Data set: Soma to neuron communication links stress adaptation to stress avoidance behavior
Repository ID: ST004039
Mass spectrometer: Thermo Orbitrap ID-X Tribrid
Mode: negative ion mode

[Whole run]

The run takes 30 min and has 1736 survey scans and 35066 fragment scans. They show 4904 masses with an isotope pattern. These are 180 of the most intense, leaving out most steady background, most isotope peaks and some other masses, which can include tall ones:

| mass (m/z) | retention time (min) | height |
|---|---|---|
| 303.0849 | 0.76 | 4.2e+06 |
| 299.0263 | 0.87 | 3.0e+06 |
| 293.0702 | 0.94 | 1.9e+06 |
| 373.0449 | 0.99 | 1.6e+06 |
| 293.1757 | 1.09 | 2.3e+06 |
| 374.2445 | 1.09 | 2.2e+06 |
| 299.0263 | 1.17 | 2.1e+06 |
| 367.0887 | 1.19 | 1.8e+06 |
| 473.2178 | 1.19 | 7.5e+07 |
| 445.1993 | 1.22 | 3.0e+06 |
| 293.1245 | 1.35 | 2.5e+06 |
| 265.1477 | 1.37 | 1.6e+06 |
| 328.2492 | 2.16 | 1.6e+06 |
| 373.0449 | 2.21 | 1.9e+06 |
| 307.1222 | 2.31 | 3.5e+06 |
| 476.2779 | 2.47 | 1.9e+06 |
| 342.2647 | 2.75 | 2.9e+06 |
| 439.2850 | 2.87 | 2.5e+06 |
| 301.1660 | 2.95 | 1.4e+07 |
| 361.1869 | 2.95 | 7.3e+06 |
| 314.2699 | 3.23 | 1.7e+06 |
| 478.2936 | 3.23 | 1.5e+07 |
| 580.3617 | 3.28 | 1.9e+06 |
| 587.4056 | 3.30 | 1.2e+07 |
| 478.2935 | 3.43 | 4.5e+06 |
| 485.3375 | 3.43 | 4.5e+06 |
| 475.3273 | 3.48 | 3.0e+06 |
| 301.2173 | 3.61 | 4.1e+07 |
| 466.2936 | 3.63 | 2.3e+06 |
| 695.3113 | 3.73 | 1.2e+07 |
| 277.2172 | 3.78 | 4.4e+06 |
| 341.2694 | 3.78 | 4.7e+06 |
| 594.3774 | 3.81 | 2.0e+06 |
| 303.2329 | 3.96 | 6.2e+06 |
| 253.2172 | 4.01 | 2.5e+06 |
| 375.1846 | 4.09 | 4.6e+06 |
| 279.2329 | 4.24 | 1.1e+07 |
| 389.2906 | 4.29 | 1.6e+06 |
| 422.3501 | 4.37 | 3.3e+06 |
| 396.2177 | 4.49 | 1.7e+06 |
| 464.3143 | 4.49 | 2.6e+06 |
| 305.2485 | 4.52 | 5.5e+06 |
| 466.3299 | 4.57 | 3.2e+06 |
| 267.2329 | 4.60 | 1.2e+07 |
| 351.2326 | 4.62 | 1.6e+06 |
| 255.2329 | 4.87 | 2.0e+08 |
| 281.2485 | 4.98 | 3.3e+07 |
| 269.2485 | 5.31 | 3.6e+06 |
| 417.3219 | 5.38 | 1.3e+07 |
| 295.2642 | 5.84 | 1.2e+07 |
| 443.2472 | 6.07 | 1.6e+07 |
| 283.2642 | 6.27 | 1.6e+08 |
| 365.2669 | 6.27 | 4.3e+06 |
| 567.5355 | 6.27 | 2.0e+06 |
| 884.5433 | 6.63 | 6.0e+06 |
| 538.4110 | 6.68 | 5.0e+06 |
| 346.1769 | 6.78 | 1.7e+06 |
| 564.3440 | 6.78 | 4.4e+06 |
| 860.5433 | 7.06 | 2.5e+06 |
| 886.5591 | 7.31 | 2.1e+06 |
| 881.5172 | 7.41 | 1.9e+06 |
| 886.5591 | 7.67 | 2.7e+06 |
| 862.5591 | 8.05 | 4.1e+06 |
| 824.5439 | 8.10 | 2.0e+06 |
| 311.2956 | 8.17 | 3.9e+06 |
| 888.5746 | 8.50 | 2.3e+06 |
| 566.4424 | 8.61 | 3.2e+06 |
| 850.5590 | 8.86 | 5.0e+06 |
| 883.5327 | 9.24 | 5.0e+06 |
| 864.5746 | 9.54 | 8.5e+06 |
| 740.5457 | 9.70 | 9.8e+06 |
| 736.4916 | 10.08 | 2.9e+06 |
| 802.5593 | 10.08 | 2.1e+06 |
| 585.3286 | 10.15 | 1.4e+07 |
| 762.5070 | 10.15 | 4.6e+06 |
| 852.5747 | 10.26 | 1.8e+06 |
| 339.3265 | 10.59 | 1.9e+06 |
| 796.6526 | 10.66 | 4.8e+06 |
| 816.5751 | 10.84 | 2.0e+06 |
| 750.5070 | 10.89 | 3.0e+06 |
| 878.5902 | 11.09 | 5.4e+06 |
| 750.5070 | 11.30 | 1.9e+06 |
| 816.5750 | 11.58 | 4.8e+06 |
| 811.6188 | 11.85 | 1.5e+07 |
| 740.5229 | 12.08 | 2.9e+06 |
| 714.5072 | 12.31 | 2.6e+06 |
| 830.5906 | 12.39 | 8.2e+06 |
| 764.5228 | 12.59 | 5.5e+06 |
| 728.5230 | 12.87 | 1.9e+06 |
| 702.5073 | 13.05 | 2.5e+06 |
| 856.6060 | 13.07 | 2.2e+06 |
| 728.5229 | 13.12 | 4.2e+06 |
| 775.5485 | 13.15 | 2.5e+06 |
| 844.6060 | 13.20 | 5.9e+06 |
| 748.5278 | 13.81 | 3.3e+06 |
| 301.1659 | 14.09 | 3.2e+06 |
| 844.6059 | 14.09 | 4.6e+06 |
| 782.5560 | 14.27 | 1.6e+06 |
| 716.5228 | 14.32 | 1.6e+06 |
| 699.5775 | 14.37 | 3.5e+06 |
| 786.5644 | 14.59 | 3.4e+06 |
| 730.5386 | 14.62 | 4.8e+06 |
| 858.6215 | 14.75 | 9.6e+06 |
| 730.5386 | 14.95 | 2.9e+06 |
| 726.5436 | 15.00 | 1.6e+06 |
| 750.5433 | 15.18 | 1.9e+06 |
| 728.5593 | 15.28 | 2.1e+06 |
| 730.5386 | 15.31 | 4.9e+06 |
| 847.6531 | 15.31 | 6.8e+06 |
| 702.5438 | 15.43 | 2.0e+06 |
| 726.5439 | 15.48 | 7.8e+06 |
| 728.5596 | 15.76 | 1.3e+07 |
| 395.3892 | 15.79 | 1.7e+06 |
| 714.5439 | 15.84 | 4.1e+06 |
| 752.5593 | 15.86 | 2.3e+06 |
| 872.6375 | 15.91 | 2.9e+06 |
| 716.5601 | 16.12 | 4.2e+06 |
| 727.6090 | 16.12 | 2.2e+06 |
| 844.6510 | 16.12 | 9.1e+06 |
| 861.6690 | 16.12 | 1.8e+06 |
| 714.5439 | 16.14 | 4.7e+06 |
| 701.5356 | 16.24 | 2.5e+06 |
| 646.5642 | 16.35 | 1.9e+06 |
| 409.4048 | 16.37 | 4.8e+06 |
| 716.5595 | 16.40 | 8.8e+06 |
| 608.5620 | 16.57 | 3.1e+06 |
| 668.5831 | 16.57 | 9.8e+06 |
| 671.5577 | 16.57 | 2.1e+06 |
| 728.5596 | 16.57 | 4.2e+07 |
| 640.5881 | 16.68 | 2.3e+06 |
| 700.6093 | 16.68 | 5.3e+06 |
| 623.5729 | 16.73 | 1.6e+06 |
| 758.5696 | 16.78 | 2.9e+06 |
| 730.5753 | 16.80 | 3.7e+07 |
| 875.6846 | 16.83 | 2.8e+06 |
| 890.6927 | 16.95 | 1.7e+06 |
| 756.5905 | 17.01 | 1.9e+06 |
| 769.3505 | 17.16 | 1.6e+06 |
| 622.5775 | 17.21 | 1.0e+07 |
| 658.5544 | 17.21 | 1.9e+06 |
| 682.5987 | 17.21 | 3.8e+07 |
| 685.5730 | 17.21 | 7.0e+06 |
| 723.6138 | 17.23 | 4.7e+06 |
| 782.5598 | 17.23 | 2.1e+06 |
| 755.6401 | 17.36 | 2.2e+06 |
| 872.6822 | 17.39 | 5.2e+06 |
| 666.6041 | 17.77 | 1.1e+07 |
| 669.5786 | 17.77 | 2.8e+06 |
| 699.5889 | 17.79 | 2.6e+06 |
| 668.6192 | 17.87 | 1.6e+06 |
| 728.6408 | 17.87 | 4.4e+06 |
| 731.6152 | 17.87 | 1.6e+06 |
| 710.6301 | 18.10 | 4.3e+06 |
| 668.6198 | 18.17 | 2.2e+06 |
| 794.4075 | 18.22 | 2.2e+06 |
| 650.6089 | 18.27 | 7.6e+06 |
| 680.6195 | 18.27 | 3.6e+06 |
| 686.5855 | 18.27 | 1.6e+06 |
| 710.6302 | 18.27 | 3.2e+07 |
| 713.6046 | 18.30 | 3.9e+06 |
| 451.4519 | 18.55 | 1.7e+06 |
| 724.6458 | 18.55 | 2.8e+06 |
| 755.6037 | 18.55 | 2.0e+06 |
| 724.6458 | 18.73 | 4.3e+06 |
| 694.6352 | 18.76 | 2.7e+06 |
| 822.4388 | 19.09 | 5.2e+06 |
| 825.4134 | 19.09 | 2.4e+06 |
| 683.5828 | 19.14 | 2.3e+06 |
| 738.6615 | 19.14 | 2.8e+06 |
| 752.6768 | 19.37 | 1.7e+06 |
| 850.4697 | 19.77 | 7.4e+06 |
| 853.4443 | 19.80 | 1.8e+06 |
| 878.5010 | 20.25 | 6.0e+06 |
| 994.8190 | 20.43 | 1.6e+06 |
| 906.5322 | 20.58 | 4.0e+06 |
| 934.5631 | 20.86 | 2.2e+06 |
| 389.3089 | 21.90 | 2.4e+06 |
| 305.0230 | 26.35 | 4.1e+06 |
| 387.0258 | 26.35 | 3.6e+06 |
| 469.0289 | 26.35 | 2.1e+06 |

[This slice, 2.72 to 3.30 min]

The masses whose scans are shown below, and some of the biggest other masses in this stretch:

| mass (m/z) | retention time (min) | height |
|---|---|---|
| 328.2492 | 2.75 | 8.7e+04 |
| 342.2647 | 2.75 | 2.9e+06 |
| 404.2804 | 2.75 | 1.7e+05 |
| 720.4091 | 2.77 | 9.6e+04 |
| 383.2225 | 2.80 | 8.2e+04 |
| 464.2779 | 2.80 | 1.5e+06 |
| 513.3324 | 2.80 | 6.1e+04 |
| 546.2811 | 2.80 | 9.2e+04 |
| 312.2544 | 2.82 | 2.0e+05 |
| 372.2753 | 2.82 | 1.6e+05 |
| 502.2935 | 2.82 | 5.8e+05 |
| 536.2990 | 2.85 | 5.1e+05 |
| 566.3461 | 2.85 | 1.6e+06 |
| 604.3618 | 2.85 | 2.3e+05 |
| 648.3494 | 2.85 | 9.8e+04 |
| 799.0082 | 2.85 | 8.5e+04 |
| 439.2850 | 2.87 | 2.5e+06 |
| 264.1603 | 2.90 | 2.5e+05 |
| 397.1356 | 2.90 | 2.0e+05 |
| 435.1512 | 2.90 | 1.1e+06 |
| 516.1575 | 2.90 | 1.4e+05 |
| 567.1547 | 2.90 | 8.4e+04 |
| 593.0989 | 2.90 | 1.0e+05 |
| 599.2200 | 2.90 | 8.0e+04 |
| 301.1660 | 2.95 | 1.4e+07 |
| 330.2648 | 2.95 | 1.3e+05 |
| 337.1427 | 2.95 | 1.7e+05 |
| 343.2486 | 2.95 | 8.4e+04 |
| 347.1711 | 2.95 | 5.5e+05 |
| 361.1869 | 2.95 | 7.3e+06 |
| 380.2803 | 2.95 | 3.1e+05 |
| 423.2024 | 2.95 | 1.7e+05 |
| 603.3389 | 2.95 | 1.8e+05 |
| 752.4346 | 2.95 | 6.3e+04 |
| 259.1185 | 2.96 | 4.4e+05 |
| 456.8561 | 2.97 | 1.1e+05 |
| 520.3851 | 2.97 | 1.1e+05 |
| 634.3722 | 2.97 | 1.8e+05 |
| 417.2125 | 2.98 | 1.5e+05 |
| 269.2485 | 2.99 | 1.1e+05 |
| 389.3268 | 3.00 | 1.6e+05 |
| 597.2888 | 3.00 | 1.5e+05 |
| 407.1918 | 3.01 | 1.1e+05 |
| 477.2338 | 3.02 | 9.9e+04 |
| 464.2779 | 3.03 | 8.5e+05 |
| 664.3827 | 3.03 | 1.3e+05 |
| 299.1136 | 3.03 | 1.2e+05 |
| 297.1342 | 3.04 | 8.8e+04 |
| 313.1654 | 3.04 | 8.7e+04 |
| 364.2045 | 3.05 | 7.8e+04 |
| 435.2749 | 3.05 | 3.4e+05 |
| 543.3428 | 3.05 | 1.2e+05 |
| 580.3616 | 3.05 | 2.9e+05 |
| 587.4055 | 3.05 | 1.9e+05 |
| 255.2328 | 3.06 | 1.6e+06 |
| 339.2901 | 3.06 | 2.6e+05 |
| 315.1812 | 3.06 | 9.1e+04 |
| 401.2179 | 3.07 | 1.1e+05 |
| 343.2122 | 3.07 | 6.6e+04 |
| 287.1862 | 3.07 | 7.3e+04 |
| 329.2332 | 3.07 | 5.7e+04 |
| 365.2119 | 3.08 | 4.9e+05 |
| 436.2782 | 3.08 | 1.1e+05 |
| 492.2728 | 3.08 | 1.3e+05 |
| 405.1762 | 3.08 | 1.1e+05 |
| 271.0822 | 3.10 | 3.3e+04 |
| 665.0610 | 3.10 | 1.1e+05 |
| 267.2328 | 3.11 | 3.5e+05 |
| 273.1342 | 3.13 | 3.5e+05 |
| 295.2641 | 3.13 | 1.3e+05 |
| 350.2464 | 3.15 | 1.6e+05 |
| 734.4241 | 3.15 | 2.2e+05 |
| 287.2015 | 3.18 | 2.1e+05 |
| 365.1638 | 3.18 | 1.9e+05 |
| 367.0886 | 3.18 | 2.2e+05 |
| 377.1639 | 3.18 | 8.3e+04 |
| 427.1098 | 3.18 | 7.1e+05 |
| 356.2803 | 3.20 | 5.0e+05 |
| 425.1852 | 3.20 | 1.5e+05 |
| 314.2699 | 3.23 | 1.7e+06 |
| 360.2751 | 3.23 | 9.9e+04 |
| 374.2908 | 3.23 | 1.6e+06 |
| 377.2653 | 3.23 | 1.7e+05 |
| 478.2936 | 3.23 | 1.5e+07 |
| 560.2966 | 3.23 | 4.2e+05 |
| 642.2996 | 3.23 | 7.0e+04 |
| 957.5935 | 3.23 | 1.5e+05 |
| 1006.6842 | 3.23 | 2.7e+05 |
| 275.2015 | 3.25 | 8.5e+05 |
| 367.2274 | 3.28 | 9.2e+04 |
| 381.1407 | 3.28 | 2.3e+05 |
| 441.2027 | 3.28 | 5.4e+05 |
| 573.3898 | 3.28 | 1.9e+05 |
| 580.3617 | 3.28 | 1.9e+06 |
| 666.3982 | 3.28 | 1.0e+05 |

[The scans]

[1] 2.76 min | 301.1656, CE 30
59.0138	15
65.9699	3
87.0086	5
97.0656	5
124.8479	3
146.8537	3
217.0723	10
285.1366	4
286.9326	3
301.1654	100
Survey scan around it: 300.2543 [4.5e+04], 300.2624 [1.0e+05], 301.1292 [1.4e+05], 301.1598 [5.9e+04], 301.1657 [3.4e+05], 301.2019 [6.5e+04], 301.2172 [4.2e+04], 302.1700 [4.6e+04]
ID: Composition C15H25O6-; not identified further. This scan alone may not settle the call. Estimated probability 0.98. The spectrum may be mixed.
Annotated peaks:
  59.0138 = C2H3O2-
  87.0086 = C3H3O3-
  97.0656 = C6H9O-
  217.0723 = C9H13O6- (loss of C6H12)
  301.1654 = precursor

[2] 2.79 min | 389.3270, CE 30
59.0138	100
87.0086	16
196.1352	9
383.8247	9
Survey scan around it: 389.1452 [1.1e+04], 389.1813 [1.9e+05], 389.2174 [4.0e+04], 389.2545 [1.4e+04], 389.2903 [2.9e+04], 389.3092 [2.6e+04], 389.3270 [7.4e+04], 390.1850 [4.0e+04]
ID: Tentative composition C22H45O5-. Estimated probability 0.64. The spectrum may be mixed.
Annotated peaks:
  59.0138 = C2H3O2-
  87.0086 = C3H3O3-

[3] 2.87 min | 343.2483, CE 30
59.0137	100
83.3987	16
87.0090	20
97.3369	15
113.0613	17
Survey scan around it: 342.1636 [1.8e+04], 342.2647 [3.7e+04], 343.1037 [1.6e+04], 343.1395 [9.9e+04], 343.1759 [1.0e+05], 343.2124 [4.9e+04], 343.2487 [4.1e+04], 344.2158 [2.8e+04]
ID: Composition C19H35O5-; not identified further. Estimated probability 0.99. The spectrum may be mixed.
Annotated peaks:
  59.0137 = C2H3O2-
  87.0090 = C3H3O3-
  113.0613 = C6H9O2-

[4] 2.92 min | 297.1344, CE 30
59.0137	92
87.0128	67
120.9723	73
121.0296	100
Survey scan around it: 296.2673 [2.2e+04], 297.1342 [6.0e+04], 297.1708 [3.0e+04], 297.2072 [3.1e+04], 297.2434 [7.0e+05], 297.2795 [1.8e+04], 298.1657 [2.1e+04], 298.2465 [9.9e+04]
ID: Tentative composition C15H21O6-. This scan alone may not settle the call. Estimated probability 0.86. The spectrum may be mixed.
Annotated peaks:
  59.0137 = C2H3O2-
  121.0296 = C7H5O2-

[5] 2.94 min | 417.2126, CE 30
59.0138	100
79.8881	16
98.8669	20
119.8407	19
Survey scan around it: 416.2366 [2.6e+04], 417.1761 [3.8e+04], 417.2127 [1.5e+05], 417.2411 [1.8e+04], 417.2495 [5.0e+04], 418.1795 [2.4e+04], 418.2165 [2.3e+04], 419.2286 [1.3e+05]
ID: Tentative composition C20H33O9-. Estimated probability 0.66.
Annotated peaks:
  59.0138 = C2H3O2-

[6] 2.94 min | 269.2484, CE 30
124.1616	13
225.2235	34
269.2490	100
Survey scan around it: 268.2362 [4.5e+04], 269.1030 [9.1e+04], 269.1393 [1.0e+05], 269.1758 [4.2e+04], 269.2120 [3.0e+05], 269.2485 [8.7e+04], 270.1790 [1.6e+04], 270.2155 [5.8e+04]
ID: Composition C17H33O2-; not identified further. This scan alone may not settle the call. The spectrum may be mixed.

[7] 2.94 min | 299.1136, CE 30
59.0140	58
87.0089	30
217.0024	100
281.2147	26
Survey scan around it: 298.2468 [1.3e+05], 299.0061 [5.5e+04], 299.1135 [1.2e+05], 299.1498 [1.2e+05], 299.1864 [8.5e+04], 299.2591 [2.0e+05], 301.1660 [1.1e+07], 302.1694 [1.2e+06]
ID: Tentative composition C14H19O7-. This scan alone may not settle the call. The spectrum may be mixed.

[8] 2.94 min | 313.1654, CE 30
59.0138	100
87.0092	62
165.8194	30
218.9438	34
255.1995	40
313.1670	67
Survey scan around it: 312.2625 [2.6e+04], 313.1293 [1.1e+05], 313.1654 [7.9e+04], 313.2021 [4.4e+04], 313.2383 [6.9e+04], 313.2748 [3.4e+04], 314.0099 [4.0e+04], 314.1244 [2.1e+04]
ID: Composition C16H25O6-; not identified further. Estimated probability 0.94.
Annotated peaks:
  59.0138 = C2H3O2-
  87.0092 = C3H3O3-
  313.1670 = precursor

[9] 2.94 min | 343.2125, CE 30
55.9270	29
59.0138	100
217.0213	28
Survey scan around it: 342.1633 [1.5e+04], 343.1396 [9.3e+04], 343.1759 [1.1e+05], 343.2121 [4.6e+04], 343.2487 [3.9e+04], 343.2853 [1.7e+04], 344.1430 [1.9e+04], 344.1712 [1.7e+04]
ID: Tentative composition C18H31O6-. Estimated probability 0.90. The spectrum may be mixed.
Annotated peaks:
  59.0138 = C2H3O2-

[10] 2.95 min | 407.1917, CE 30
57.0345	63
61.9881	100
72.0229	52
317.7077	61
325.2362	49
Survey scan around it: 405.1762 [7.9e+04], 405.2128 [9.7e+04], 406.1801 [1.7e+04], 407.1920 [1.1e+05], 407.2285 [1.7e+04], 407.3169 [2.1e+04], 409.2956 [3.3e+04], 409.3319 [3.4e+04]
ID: Tentative composition C18H31O10-. This scan alone may not settle the call. Much of the strong signal is not assigned to this ion.

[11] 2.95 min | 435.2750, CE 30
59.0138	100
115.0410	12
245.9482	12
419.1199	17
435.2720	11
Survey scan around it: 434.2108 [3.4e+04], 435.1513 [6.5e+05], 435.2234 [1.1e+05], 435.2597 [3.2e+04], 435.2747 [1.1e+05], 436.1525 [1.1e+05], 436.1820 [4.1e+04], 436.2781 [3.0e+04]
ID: Composition C25H39O6-; not identified further. Estimated probability 0.90.
Annotated peaks:
  59.0138 = C2H3O2-
  115.0410 = C5H7O3-
  435.2720 = precursor

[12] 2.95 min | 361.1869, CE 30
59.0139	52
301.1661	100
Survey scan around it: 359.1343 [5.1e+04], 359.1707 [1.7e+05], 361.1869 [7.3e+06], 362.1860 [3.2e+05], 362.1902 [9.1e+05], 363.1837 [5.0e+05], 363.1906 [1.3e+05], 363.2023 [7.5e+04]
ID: Composition C17H29O8-; not identified further. Estimated probability 0.94.
Annotated peaks:
  59.0139 = C2H3O2-
  301.1661 = C15H25O6- (loss of C2H4O2)

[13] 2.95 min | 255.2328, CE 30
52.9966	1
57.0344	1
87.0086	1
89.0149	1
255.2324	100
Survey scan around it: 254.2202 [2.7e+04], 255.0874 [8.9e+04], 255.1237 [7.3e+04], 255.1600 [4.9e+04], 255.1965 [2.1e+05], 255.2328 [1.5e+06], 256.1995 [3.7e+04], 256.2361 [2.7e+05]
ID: Composition C16H31O2-; not identified further.

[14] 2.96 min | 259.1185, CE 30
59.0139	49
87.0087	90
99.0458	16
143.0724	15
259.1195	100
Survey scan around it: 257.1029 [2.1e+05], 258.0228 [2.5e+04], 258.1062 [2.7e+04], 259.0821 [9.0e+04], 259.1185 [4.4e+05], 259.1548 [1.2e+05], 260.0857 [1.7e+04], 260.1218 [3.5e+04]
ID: Composition C12H19O6-; not identified further. Estimated probability 1.00.
Annotated peaks:
  59.0139 = C2H3O2-
  87.0087 = C3H3O3-
  99.0458 = C5H7O2-
  259.1195 = precursor

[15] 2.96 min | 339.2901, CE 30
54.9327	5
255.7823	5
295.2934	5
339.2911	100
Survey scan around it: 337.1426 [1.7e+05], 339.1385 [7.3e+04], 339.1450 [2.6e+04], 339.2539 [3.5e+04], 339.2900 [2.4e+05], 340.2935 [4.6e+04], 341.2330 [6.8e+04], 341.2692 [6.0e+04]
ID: Tentative composition C21H39O3-.

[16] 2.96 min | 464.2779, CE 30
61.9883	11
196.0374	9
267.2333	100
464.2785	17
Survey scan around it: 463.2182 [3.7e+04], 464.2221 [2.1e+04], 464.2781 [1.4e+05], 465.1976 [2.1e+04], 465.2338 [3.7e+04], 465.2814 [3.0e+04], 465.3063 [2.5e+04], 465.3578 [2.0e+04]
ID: Tentative composition C22H43NO7P-. Estimated probability 0.83. Likely class: Glycerophospholipids.
Annotated peaks:
  196.0374 = C5H11NO5P-
  267.2333 = C17H31O2-
  464.2785 = precursor

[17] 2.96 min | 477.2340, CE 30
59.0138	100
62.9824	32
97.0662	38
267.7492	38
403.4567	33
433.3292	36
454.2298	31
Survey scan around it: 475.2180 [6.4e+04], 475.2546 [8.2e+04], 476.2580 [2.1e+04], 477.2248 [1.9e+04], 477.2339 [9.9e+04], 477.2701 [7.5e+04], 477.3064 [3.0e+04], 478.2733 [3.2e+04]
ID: Tentative composition C22H37O11-. This scan alone may not settle the call. Much of the strong signal is not assigned to this ion. The spectrum may be mixed.

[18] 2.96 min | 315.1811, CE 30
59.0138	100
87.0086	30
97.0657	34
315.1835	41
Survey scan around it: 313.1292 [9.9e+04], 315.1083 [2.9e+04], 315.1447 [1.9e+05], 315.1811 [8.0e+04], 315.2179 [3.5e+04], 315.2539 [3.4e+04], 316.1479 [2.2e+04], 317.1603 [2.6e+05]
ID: Composition C16H27O6-; not identified further. Estimated probability 0.99.
Annotated peaks:
  59.0138 = C2H3O2-
  87.0086 = C3H3O3-
  97.0657 = C6H9O-
  315.1835 = precursor

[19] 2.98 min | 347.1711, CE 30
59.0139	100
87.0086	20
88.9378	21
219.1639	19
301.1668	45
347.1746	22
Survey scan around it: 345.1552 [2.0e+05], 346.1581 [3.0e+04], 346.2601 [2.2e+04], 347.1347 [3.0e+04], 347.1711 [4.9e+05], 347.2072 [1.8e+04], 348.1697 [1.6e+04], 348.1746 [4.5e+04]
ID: This mass peaks at the same time as that of scan 1, and together they fit one molecule, C15H26O6, as [M-H]- there and [M+HCOO]- here. So this ion is probably C16H27O8-.
Annotated peaks:
  59.0139 = C2H3O2-
  87.0086 = C3H3O3-
  347.1746 = precursor

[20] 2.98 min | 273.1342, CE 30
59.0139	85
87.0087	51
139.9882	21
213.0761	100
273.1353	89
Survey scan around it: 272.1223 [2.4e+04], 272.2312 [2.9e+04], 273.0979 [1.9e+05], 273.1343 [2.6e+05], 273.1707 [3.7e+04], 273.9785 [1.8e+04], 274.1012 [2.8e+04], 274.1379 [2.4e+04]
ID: Composition C13H21O6-; not identified further. Estimated probability 0.99.
Annotated peaks:
  59.0139 = C2H3O2-
  87.0087 = C3H3O3-
  213.0761 = C10H13O5- (loss of C3H8O)
  273.1353 = precursor

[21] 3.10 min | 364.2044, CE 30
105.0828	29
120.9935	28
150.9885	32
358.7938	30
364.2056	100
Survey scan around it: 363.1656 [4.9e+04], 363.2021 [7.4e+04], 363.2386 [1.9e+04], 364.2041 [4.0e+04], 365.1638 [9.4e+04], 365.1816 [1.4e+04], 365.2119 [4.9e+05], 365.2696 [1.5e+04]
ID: Tentative composition C17H31O8-. What was isolated is the M+1 isotope of that ion. Estimated probability 0.63.

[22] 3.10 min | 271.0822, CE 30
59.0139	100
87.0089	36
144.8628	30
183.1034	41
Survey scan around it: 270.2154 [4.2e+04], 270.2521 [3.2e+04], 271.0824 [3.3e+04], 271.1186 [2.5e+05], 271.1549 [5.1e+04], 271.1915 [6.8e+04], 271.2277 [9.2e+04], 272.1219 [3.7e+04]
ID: Composition C12H15O7-; not identified further. Estimated probability 0.95.
Annotated peaks:
  59.0139 = C2H3O2-
  87.0089 = C3H3O3-
  183.1034 = C10H15O3- (loss of C2O4)

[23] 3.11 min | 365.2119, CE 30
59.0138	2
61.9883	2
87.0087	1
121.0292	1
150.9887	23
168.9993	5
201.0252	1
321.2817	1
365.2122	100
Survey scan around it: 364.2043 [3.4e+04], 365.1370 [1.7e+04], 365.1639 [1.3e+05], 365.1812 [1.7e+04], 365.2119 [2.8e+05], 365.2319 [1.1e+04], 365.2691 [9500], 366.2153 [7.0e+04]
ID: No formula scored well. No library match.

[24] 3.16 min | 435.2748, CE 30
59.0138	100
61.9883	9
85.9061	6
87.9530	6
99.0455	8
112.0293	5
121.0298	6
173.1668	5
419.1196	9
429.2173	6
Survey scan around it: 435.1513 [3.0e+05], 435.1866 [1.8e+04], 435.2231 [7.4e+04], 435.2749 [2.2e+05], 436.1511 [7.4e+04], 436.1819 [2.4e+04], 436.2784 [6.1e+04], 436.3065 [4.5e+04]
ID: Composition C25H39O6-; not identified further. This scan alone may not settle the call. Estimated probability 0.93. The spectrum may be mixed.
Annotated peaks:
  59.0138 = C2H3O2-
  99.0455 = C5H7O2-
  121.0298 = C7H5O2-

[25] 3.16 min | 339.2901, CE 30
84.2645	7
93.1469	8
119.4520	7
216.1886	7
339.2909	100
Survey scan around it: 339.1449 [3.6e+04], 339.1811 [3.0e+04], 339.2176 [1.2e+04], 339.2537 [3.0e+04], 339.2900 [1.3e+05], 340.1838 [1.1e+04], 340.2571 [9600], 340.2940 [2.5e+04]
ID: Composition C21H39O3-; not identified further. This scan alone may not settle the call.

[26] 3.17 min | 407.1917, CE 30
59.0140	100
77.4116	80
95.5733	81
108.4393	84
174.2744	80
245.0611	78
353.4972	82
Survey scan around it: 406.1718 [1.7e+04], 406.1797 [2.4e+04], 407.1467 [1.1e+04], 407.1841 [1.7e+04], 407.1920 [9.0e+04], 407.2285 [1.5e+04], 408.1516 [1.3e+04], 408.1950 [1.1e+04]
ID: Composition C18H31O10-; not identified further. This scan alone may not settle the call. Much of the strong signal is not assigned to this ion.

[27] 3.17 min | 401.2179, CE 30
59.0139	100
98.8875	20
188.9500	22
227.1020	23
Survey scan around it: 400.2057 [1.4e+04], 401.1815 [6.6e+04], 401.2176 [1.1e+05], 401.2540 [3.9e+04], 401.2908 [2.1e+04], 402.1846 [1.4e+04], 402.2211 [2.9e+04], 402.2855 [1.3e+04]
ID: Tentative composition C20H33O8-. Estimated probability 0.89. The spectrum may be mixed.
Annotated peaks:
  59.0139 = C2H3O2-

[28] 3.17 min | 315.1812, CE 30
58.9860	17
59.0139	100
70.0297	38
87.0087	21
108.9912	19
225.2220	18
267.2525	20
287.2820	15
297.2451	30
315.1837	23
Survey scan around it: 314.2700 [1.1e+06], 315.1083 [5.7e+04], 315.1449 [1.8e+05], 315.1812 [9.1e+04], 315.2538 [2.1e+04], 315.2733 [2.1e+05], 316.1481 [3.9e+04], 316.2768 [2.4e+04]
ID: Composition C16H27O6-; not identified further. This scan alone may not settle the call. The spectrum may be mixed.

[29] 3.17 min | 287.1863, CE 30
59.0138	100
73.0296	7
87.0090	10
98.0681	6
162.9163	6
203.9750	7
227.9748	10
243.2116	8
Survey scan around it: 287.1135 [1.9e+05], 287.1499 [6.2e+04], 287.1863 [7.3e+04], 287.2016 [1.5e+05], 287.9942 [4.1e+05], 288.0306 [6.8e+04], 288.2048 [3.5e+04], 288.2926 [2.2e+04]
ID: Composition C15H27O5-; not identified further. This scan alone may not settle the call. Estimated probability 0.97. The spectrum may be mixed.
Annotated peaks:
  59.0138 = C2H3O2-
  73.0296 = C3H5O2-
  87.0090 = C3H3O3-

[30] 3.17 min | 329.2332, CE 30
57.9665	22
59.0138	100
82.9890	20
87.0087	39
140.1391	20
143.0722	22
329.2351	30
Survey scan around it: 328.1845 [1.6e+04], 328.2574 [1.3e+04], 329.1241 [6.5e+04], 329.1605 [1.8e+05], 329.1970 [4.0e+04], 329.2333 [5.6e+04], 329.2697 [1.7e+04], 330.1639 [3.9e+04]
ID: Composition C18H33O5-; not identified further. This scan alone may not settle the call. Estimated probability 0.97. The spectrum may be mixed.
Annotated peaks:
  59.0138 = C2H3O2-
  87.0087 = C3H3O3-
  143.0722 = C7H11O3-
  329.2351 = precursor

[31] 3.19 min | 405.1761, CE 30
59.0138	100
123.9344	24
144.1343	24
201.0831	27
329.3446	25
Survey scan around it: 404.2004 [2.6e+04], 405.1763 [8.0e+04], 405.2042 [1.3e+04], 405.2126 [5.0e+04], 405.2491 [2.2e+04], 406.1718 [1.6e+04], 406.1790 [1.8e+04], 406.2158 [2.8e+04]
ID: Tentative composition C18H29O10-. Estimated probability 0.80. The spectrum may be mixed.
Annotated peaks:
  59.0138 = C2H3O2-

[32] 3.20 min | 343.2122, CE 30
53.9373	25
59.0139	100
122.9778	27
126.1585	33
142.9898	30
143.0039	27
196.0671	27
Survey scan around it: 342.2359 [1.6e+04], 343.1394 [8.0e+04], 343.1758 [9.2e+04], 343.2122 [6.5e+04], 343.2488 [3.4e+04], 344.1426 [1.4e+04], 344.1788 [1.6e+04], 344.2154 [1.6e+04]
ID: Tentative composition C18H31O6-. Much of the strong signal is not assigned to this ion. The spectrum may be mixed.

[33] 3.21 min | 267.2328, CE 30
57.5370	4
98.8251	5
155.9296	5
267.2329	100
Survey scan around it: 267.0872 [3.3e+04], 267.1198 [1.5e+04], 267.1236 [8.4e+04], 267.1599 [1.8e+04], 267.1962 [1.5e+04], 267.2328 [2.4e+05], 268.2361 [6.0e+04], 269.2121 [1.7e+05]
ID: Composition C17H31O2-; not identified further. This scan alone may not settle the call.

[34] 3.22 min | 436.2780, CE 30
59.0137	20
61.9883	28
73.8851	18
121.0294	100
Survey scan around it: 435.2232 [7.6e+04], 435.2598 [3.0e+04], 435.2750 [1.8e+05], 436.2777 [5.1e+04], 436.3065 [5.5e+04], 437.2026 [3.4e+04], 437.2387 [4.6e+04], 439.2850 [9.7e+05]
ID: Tentative composition C25H39O6-. What was isolated is the M+1 isotope of that ion. Estimated probability 0.89. The spectrum may be mixed.

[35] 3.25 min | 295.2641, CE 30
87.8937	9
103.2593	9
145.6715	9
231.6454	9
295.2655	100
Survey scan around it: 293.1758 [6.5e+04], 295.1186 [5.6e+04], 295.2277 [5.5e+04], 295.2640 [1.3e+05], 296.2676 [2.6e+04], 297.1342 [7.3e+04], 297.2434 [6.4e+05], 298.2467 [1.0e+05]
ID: Tentative composition C19H35O2-. This scan alone may not settle the call.

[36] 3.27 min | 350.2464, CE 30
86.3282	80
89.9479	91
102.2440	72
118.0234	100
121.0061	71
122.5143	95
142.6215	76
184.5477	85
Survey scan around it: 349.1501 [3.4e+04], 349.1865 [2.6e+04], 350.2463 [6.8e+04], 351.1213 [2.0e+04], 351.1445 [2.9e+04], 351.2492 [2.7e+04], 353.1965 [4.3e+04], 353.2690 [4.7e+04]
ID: Composition C18H37ClNO3-; not identified further. Another ion of the same compound would help confirm this. Much of the strong signal is not assigned to this ion.

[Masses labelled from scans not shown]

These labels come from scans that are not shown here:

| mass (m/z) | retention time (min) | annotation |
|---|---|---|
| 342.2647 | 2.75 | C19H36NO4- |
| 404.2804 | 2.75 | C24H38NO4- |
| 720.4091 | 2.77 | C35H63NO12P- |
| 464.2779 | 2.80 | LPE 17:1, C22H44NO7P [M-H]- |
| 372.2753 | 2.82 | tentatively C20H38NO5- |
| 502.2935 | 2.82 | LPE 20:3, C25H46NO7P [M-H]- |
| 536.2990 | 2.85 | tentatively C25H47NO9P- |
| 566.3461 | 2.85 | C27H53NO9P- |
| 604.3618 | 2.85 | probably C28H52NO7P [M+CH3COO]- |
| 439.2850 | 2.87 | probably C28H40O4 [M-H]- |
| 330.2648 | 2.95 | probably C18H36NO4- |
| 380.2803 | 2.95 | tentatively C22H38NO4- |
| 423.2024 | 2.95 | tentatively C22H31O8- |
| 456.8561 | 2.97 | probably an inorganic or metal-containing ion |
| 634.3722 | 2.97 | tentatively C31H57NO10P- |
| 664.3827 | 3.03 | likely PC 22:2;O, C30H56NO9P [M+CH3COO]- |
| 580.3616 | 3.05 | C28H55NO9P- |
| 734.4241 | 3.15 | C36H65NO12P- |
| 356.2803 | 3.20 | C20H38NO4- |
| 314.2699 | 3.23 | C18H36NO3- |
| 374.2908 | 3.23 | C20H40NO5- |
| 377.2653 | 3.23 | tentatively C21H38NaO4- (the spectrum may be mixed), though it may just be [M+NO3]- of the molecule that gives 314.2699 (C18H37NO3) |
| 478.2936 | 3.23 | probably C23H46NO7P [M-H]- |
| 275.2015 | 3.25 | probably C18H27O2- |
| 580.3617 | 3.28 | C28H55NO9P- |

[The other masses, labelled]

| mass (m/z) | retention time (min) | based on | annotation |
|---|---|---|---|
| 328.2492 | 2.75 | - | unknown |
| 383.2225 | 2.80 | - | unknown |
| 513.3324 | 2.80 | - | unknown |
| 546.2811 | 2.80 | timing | probably [M-H+CH3COONa]- of the molecule that gives 464.2779 (LPE 17:1) |
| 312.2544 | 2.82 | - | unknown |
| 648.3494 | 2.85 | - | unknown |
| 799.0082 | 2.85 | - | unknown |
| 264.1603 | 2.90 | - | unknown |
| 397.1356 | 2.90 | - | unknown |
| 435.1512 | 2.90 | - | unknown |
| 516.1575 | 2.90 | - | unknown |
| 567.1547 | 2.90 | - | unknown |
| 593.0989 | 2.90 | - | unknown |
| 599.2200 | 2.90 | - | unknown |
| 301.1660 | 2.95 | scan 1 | probably C15H25O6- (the spectrum may be mixed), which with 347.1711, 337.1427 and 603.3389 fits [M-H]- of C15H26O6 |
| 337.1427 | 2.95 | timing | probably [M+Cl]- of the molecule that gives 301.1660 (C15H26O6) |
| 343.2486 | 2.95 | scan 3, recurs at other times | C19H35O5- (the spectrum may be mixed) (perhaps background, or a peak's tail) |
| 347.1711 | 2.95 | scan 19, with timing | probably [M+HCOO]- of the molecule that gives 301.1660 (C15H26O6) |
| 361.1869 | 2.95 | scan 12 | C17H29O8- |
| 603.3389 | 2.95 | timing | probably [2M-H]- of the molecule that gives 301.1660 (C15H26O6) |
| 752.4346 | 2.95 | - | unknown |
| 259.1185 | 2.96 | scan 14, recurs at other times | C12H19O6- (perhaps background, or a peak's tail) |
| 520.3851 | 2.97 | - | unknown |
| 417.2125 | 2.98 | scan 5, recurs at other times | tentatively C20H33O9- (perhaps background, or a peak's tail) |
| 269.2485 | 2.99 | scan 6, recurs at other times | probably C17H33O2- (the spectrum may be mixed) (perhaps background, or a peak's tail) |
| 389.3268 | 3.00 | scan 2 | tentatively C22H45O5- (the spectrum may be mixed) |
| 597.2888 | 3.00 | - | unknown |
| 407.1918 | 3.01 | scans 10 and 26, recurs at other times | tentatively C18H31O10- (the spectrum may be mixed) (perhaps background, or a peak's tail) |
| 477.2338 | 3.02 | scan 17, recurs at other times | tentatively C22H37O11- (the spectrum may be mixed) (perhaps background, or a peak's tail) |
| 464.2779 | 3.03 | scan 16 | tentatively C22H43NO7P- |
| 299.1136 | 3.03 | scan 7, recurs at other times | tentatively C14H19O7- (the spectrum may be mixed) (perhaps background, or a peak's tail) |
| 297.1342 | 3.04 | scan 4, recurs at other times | tentatively C15H21O6- (the spectrum may be mixed) (perhaps background, or a peak's tail) |
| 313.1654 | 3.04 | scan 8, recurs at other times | C16H25O6- (perhaps background, or a peak's tail) |
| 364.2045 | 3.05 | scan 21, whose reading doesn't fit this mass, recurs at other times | unknown (perhaps background, or a peak's tail) |
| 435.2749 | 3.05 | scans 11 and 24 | C25H39O6- |
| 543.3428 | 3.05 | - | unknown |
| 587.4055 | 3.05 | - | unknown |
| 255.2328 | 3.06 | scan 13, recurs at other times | probably C16H31O2- (perhaps background, or a peak's tail) |
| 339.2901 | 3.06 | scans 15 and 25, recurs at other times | tentatively C21H39O3- (perhaps background, or a peak's tail) |
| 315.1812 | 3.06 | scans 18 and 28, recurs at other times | C16H27O6- (perhaps background, or a peak's tail) |
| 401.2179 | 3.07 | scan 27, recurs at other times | tentatively C20H33O8- (the spectrum may be mixed) (perhaps background, or a peak's tail) |
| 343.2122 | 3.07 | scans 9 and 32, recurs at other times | tentatively C18H31O6- (the spectrum may be mixed) (perhaps background, or a peak's tail) |
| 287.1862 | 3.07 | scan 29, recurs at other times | probably C15H27O5- (the spectrum may be mixed) (perhaps background, or a peak's tail) |
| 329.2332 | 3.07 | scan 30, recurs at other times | probably C18H33O5- (the spectrum may be mixed) (perhaps background, or a peak's tail) |
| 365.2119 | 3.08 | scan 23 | unknown |
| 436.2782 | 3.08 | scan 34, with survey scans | probably an isotope peak of 435.2749 |
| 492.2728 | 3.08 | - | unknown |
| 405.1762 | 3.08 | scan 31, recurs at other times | tentatively C18H29O10- (the spectrum may be mixed) (perhaps background, or a peak's tail) |
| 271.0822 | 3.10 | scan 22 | C12H15O7- |
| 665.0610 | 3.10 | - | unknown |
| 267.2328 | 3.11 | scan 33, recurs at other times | probably C17H31O2- (perhaps background, or a peak's tail) |
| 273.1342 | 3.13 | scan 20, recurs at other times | C13H21O6- (perhaps background, or a peak's tail) |
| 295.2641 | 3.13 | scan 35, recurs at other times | tentatively C19H35O2- (perhaps background, or a peak's tail) |
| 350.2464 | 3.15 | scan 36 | probably C18H37ClNO3- (the spectrum may be mixed) |
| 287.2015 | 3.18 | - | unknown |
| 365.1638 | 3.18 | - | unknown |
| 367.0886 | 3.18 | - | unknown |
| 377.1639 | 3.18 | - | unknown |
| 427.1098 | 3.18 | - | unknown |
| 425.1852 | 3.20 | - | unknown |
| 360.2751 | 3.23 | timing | probably [M+HCOO]- of the molecule that gives 314.2699 (C18H37NO3) |
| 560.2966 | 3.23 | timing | probably [M-H+CH3COONa]- of the molecule that gives 478.2936 (C23H46NO7P) |
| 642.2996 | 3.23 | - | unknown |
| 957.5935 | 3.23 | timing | probably [2M-H]- of the molecule that gives 478.2936 (C23H46NO7P) |
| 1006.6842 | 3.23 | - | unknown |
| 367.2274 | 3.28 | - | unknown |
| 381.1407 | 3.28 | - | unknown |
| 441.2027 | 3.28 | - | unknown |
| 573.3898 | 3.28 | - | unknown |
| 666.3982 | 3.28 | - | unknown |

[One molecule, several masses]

- At 2.80 min, 2 masses probably come from one molecule, LPE 17:1 (C22H44NO7P): 464.2779 [M-H]- and 546.2811 [M-H+CH3COONa]-.
- At 2.95 min, 4 masses probably come from one molecule, C15H26O6: 301.1660 [M-H]-, 347.1711 [M+HCOO]-, 337.1427 [M+Cl]- and 603.3389 [2M-H]-.
- At 3.23 min, 3 masses probably come from one molecule, C23H46NO7P: 478.2936 [M-H]-, 560.2966 [M-H+CH3COONa]- and 957.5935 [2M-H]-.
- At 3.23 min, 2 masses probably come from one molecule, C18H37NO3: 314.2699 [M-H]- and 360.2751 [M+HCOO]-.